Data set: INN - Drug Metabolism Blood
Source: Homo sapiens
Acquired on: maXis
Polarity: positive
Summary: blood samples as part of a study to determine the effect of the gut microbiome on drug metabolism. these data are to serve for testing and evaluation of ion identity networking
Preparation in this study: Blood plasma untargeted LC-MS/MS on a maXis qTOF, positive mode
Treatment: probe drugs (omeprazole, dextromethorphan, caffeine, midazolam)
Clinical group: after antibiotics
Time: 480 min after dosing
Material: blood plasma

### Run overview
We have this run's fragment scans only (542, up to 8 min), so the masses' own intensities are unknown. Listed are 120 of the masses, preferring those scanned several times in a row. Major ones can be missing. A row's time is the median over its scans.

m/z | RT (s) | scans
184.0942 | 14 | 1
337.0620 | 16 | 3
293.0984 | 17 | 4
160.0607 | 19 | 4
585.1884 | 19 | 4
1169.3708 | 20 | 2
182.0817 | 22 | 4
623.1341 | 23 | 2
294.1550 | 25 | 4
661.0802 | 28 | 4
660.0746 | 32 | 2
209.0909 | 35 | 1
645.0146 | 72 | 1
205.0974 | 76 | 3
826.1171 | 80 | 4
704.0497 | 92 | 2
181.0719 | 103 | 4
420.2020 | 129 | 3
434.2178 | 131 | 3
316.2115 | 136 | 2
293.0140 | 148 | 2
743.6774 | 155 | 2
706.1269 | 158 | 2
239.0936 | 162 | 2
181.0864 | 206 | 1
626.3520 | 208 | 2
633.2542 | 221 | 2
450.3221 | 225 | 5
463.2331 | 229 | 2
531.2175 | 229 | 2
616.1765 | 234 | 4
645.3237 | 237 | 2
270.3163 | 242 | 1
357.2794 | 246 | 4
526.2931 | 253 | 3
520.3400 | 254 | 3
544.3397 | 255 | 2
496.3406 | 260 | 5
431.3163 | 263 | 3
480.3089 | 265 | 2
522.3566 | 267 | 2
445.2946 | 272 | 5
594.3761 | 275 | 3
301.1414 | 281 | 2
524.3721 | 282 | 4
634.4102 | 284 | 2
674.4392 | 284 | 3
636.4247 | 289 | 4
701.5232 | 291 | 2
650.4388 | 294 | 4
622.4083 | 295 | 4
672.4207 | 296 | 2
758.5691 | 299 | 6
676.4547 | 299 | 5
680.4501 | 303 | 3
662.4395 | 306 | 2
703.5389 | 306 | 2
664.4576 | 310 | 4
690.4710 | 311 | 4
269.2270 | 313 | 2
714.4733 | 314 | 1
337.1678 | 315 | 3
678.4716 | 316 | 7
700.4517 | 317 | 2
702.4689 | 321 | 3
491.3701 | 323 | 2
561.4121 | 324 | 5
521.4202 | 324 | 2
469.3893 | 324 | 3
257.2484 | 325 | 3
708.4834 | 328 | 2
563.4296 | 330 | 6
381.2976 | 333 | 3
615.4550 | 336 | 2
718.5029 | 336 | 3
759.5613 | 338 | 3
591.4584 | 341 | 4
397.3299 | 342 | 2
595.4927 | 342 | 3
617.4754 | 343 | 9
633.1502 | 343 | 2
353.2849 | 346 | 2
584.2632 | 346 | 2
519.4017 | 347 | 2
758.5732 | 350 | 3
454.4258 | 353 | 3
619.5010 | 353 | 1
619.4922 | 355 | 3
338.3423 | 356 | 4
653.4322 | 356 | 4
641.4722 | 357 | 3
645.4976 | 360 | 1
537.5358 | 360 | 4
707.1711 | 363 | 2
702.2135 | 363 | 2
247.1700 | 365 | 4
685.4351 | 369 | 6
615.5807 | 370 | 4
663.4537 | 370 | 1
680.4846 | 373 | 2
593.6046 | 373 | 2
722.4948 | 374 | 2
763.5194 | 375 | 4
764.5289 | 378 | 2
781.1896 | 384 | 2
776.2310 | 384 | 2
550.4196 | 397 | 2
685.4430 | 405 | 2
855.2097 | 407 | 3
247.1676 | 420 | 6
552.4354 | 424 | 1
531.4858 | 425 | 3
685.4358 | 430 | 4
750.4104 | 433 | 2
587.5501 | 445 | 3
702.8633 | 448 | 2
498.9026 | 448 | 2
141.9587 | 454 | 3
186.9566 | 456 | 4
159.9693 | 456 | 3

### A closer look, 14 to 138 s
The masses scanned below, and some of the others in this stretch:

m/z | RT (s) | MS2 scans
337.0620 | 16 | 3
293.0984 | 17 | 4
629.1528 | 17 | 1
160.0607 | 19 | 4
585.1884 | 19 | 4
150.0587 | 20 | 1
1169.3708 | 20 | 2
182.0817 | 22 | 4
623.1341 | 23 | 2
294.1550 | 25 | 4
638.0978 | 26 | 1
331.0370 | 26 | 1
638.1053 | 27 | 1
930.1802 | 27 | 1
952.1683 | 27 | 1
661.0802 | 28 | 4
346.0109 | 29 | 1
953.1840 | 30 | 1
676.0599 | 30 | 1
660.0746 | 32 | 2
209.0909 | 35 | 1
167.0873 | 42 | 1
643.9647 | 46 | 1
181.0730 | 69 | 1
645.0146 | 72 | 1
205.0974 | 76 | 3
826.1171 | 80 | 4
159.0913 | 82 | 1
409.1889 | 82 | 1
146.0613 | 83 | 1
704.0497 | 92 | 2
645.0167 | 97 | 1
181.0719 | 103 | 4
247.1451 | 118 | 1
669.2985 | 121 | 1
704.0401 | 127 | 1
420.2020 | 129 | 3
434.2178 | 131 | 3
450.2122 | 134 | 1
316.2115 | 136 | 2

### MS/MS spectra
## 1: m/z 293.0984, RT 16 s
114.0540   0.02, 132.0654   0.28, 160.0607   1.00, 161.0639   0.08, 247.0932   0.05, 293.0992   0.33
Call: Best structure, with high confidence: EDTA, O=C(O)CN(CCN(CC(=O)O)CC(=O)O)CC(=O)O (C10H16N2O8, [M+H]+). (p = 0.94). Likely class: Carboxylic acids and derivatives.
Fragment ions:
- 132.0654 = C5H10NO3+ (C5H7NO5 lost)
- 160.0607 = C6H10NO4+ (C4H7NO4 lost)
- 247.0932 = C9H15N2O6+ (CH2O2 lost)
- 293.0992 = C10H17N2O8+ (precursor)
Candidates for C10H16N2O8 [M+H]+, with the chance of each:
- 0.94 EDTA, O=C(O)CN(CCN(CC(=O)O)CC(=O)O)CC(=O)O
- 0.06 other

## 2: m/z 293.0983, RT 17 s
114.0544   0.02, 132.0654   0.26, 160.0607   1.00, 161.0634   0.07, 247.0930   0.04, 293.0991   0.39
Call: C10H16N2O8, seen as [M+H]+. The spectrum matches EDTA, O=C(O)CN(CCN(CC(=O)O)CC(=O)O)CC(=O)O (MSI level 2).
Fragment ions:
- 114.0544 = C5H8NO2+ (C5H9NO6 lost)
- 132.0654 = C5H10NO3+ (C5H7NO5 lost)
- 160.0607 = C6H10NO4+ (C4H7NO4 lost)
- 247.0930 = C9H15N2O6+ (CH2O2 lost)
- 293.0991 = C10H17N2O8+ (precursor)

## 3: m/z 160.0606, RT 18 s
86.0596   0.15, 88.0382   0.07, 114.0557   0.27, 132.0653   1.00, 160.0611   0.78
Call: Composition C6H10NO4+; not identified further. May be an in-source fragment. (p = 0.96).
Fragment ions:
- 86.0596 = C4H8NO+ (C2H2O3 lost)
- 88.0382 = C3H6NO2+ (C3H4O2 lost)
- 114.0557 = C5H8NO2+ (CH2O2 lost)
- 132.0653 = C5H10NO3+ (CO lost)
- 160.0611 = C6H10NO4+ (precursor)

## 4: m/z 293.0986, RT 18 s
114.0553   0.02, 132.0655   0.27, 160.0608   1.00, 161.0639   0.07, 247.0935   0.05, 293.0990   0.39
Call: Best structure, with high confidence: EDTA, O=C(O)CN(CCN(CC(=O)O)CC(=O)O)CC(=O)O (C10H16N2O8, [M+H]+). (p = 0.94). Likely class: Carboxylic acids and derivatives.
Fragment ions:
- 132.0655 = C5H10NO3+ (C5H7NO5 lost)
- 160.0608 = C6H10NO4+ (C4H7NO4 lost)
- 247.0935 = C9H15N2O6+ (CH2O2 lost)
- 293.0990 = C10H17N2O8+ (precursor)
Candidates for C10H16N2O8 [M+H]+, with the chance of each:
- 0.94 EDTA, O=C(O)CN(CCN(CC(=O)O)CC(=O)O)CC(=O)O
- 0.06 other

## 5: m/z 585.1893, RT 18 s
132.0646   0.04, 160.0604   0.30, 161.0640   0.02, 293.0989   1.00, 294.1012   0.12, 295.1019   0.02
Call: Comes out with scan 1, and together they fit one molecule, C10H16N2O8, as [M+H]+ there and [2M+H]+ here. That would make the ion C20H33N4O16+.
Fragment ions:
- 160.0604 = C6H10NO4+

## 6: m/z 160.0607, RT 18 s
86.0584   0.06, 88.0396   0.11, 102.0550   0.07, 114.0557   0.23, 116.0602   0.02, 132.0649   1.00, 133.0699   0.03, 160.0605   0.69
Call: Composition C6H10NO4+; not identified further. (p = 0.96).
Fragment ions:
- 86.0584 = C4H8NO+ (C2H2O3 lost)
- 88.0396 = C3H6NO2+ (C3H4O2 lost)
- 102.0550 = C4H8NO2+ (C2H2O2 lost)
- 114.0557 = C5H8NO2+ (CH2O2 lost)
- 132.0649 = C5H10NO3+ (CO lost)
- 160.0605 = C6H10NO4+ (precursor)

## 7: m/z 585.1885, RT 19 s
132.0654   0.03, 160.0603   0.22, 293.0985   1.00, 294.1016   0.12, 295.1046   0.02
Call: Appears at about the same time as scan 1, and the two masses fit one molecule, C10H16N2O8, as [M+H]+ there and [2M+H]+ here. So this ion is probably C20H33N4O16+.
Fragment ions:
- 160.0603 = C6H10NO4+

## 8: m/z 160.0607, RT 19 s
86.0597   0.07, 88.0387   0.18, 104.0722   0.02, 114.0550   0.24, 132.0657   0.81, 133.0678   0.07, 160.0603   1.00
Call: Composition C6H10NO4+; not identified further. May be an in-source fragment. (p = 0.96).
Fragment ions:
- 86.0597 = C4H8NO+ (C2H2O3 lost)
- 88.0387 = C3H6NO2+ (C3H4O2 lost)
- 114.0550 = C5H8NO2+ (CH2O2 lost)
- 132.0657 = C5H10NO3+ (CO lost)
- 160.0603 = C6H10NO4+ (precursor)

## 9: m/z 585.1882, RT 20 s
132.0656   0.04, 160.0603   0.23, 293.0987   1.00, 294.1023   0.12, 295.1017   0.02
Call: Comes out with scan 1, and together they fit one molecule, C10H16N2O8, as [M+H]+ there and [2M+H]+ here. That would make the ion C20H33N4O16+.
Fragment ions:
- 160.0603 = C6H10NO4+

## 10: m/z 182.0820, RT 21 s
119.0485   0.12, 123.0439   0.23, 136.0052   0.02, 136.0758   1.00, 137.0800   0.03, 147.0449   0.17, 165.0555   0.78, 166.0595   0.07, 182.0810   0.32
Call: Putatively Tyrosine (C9H11NO3, [M+H]+): NC(Cc1ccc(O)cc1)C(=O)O Isomers are not excluded. Belongs to Organic acids and derivatives > Carboxylic acids and derivatives.
Fragment ions:
- 119.0485 = C8H7O+ (CH5NO2 lost)
- 123.0439 = C7H7O2+ (C2H5NO lost)
- 136.0758 = C8H10NO+ (CH2O2 lost)
- 147.0449 = C9H7O2+ (H2O + NH3 lost)
- 165.0555 = C9H9O3+ (NH3 lost)
- 182.0810 = C9H12NO3+ (precursor)

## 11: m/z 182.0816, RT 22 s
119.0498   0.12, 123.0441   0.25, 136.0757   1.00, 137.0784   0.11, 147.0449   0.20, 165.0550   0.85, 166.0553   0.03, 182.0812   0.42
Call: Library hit: Tyrosine; C9H11NO3; [M+H]+; NC(Cc1ccc(O)cc1)C(=O)O. Compound class: Carboxylic acids and derivatives.
Fragment ions:
- 119.0498 = C8H7O+ (CH5NO2 lost)
- 123.0441 = C7H7O2+ (C2H5NO lost)
- 136.0757 = C8H10NO+ (CH2O2 lost)
- 147.0449 = C9H7O2+ (H2O + NH3 lost)
- 165.0550 = C9H9O3+ (NH3 lost)
- 182.0812 = C9H12NO3+ (precursor)

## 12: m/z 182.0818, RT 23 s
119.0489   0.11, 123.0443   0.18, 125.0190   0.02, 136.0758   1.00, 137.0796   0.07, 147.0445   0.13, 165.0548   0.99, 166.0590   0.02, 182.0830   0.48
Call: Tyrosine, C9H11NO3, [M+H]+, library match (level 2). SMILES NC(Cc1ccc(O)cc1)C(=O)O Isomers are not excluded.
Fragment ions:
- 119.0489 = C8H7O+ (CH5NO2 lost)
- 123.0443 = C7H7O2+ (C2H5NO lost)
- 136.0758 = C8H10NO+ (CH2O2 lost)
- 147.0445 = C9H7O2+ (H2O + NH3 lost)
- 165.0548 = C9H9O3+ (NH3 lost)
- 182.0830 = C9H12NO3+ (precursor)

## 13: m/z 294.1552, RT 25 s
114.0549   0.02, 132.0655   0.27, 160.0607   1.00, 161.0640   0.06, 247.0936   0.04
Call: Ion C12H24NO7+, likely [M+H]+ of C12H23NO7; structure open. (p = 0.77).
Fragment ions:
- 132.0655 = C5H10NO3+ (C7H14O4 lost)
- 160.0607 = C6H10NO4+ (C6H14O3 lost)

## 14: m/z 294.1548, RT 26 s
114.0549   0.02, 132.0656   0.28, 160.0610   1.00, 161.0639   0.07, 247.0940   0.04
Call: Ion C12H24NO7+, likely [M+H]+ of C12H23NO7; structure open. (p = 0.77). Likely class: Carboxylic acids and derivatives.
Fragment ions:
- 132.0656 = C5H10NO3+ (C7H14O4 lost)
- 160.0610 = C6H10NO4+ (C6H14O3 lost)

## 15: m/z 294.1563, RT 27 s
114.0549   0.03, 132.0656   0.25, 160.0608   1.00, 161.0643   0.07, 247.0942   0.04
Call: Ion C12H24NO7+, likely [M+H]+ of C12H23NO7; structure open. (p = 0.77). Likely class: Carboxylic acids and derivatives.
Fragment ions:
- 132.0656 = C5H10NO3+ (C7H14O4 lost)
- 160.0608 = C6H10NO4+ (C6H14O3 lost)

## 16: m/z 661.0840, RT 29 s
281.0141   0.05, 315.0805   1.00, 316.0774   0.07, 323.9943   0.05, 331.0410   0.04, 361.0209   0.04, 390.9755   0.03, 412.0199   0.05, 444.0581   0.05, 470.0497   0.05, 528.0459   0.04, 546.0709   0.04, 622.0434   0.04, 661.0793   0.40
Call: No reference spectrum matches. Tentative formulas, best first: C29H25O16S+, score 0.09.

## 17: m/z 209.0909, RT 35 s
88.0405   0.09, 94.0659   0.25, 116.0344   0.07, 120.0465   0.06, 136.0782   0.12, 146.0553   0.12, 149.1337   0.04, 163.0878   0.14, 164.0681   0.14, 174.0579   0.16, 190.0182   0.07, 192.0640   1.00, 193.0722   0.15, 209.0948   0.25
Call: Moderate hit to Kynurenine, Nc1ccccc1C(=O)CC(N)C(=O)O; C10H12N2O3 as [M+H]+. The formula is firmer than the structure.
Fragment ions:
- 88.0405 = C3H6NO2+ (C7H7NO lost)
- 94.0659 = C6H8N+ (C4H5NO3 lost)
- 163.0878 = C9H11N2O+ (CH2O2 lost)
- 192.0640 = C10H10NO3+ (NH3 lost)

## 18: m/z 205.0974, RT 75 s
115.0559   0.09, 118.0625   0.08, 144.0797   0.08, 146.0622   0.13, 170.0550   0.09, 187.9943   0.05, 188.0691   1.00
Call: Tryptophan, C11H12N2O2, [M+H]+, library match (level 2). SMILES OC(=O)C(N)Cc1c[nH]c2ccccc12 Alternative with the same formula: O=C(O)CNCc1c[nH]c2ccccc12.
Fragment ions:
- 144.0797 = C10H10N+ (CH3NO2 lost)
- 188.0691 = C11H10NO2+ (NH3 lost)

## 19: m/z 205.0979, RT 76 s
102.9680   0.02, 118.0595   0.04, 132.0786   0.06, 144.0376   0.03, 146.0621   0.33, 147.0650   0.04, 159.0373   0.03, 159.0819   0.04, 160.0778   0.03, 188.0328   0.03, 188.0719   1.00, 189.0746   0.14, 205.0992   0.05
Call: [M+H]+ of C11H12N2O2, probably Tryptophan, NC(Cc1c[nH]c2ccccc12)C(=O)O. A better scan would help confirm this. (p = 0.72).
Fragment ions:
- 188.0719 = C11H10NO2+ (NH3 lost)
- 205.0992 = C11H13N2O2+ (precursor)
Candidates for C11H12N2O2 [M+H]+, with the chance of each:
- 0.72 Tryptophan, NC(Cc1c[nH]c2ccccc12)C(=O)O
- 0.28 other

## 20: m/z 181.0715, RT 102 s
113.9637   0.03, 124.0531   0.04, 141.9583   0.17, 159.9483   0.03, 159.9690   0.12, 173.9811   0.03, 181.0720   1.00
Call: Composition C7H9N4O2+; not identified further.

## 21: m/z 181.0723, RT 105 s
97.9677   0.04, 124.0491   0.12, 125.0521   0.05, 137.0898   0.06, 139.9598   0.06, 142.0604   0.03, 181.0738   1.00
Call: Tentatively Theophylline, Cn1c(=O)c2[nH]cnc2n(C)c1=O (C7H8N4O2, [M+H]+).

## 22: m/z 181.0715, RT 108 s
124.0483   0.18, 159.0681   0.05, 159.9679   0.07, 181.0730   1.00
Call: Composition C7H9N4O2+; not identified further. A better scan would help confirm this.

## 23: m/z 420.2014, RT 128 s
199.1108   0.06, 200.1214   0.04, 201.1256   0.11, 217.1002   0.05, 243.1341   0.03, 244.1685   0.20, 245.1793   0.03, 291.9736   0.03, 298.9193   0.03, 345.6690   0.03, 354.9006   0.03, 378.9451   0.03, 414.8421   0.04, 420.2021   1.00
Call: [M+H]+ of C22H29NO7; a weak lead is O=C(O)C1OC(Oc2ccc3c(c2)C24CCCCC2C(C3)NCC4)C(O)C(O)C1O or something close to it. (p = 0.66).
Fragment ions:
- 199.1108 = C14H15O+
- 201.1256 = C14H17O+
- 217.1002 = C17H13+
- 244.1685 = C16H22NO+ (C6H8O6 lost)
- 420.2021 = C22H30NO7+ (precursor)

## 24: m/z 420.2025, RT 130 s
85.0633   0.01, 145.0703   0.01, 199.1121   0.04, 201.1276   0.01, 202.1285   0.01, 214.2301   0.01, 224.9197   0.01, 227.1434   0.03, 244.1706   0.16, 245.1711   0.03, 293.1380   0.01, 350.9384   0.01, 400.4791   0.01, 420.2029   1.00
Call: [M+H]+ of C22H29NO7; a weak lead is O=C(O)C1OC(Oc2ccc3c(c2)C24CCCCC2C(C3)NCC4)C(O)C(O)C1O or something close to it. (p = 0.63). Likely class: Morphinans.
Fragment ions:
- 85.0633 = C5H9O+
- 199.1121 = C14H15O+
- 201.1276 = C14H17O+
- 227.1434 = C16H19O+ (C6H11NO6 lost)
- 244.1706 = C16H22NO+ (C6H8O6 lost)
- 293.1380 = C16H21O5+ (C6H9NO2 lost)
- 420.2029 = C22H30NO7+ (precursor)

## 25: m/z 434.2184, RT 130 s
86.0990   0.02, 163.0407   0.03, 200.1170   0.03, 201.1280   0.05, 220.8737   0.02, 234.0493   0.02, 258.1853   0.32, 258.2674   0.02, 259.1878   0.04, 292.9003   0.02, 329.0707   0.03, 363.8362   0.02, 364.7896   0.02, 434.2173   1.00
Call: [M+H]+ of C23H31NO7; a weak lead is dextrorphan O-glucuronide, CN1CCC23CCCCC2C1Cc1ccc(OC2OC(C(=O)O)C(O)C(O)C2O)cc13 or something close to it. (p = 0.67). Likely class: Morphinans. A better scan would help confirm this.
Fragment ions:
- 163.0407 = C9H7O3+
- 201.1280 = C14H17O+
- 258.1853 = C17H24NO+ (C6H8O6 lost)
- 434.2173 = C23H32NO7+ (precursor)

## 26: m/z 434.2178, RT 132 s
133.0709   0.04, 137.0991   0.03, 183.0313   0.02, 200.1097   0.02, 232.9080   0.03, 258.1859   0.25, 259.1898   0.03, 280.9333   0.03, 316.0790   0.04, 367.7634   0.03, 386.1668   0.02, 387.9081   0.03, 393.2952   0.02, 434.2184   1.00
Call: Tentative composition C23H32NO7+.

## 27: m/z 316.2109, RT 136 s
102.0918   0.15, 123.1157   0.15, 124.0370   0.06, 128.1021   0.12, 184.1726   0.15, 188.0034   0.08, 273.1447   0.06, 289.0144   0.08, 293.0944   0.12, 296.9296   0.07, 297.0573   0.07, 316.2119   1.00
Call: Tentative composition C16H30NO5+. This spectrum alone may not be enough to confirm it.

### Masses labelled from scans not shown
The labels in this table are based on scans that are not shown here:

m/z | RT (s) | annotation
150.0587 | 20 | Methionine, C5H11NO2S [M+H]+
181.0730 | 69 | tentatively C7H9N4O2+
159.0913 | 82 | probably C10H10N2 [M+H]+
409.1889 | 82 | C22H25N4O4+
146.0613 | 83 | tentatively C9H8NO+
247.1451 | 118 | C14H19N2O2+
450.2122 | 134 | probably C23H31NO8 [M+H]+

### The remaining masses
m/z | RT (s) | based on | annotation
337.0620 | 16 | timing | probably [M+2Na-H]+ of the molecule that gives 293.0984 (EDTA), usually a lab contaminant
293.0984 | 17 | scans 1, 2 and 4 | EDTA, C10H16N2O8 [M+H]+, usually a lab contaminant
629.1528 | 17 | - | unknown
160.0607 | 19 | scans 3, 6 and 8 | C6H10NO4+
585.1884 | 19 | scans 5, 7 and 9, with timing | probably [2M+H]+ of the molecule that gives 293.0984 (EDTA), usually a lab contaminant
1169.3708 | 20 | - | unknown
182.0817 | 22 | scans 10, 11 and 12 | putatively Tyrosine, C9H11NO3 [M+H]+
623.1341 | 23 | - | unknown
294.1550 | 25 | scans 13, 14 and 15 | probably C12H23NO7 [M+H]+
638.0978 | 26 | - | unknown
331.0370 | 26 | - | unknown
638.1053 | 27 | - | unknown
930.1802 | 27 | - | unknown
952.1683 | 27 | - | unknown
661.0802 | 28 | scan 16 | unknown
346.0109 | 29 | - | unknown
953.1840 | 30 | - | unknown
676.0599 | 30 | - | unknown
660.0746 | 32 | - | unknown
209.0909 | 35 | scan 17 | tentatively Kynurenine or an isomer, C10H12N2O3 [M+H]+
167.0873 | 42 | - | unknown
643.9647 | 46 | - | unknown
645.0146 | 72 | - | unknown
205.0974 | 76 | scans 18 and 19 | putatively Tryptophan or an isomer, C11H12N2O2 [M+H]+
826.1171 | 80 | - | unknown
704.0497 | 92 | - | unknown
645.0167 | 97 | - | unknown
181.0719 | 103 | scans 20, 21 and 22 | tentatively Theophylline, C7H8N4O2 [M+H]+
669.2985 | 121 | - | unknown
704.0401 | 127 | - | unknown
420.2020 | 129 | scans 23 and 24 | tentatively O=C(O)C1OC(Oc2ccc3c(c2)C24CCCCC2C(C3)NCC4)C(O)C(O)C1O or an isomer, C22H29NO7 [M+H]+
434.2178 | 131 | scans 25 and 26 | tentatively dextrorphan O-glucuronide or an isomer, C23H31NO7 [M+H]+
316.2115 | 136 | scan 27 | tentatively C16H30NO5+

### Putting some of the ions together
- At 17 s, 3 masses probably come from one molecule, EDTA (C10H16N2O8), usually a lab contaminant: 293.0984 [M+H]+, 337.0620 [M+2Na-H]+ and 585.1884 [2M+H]+.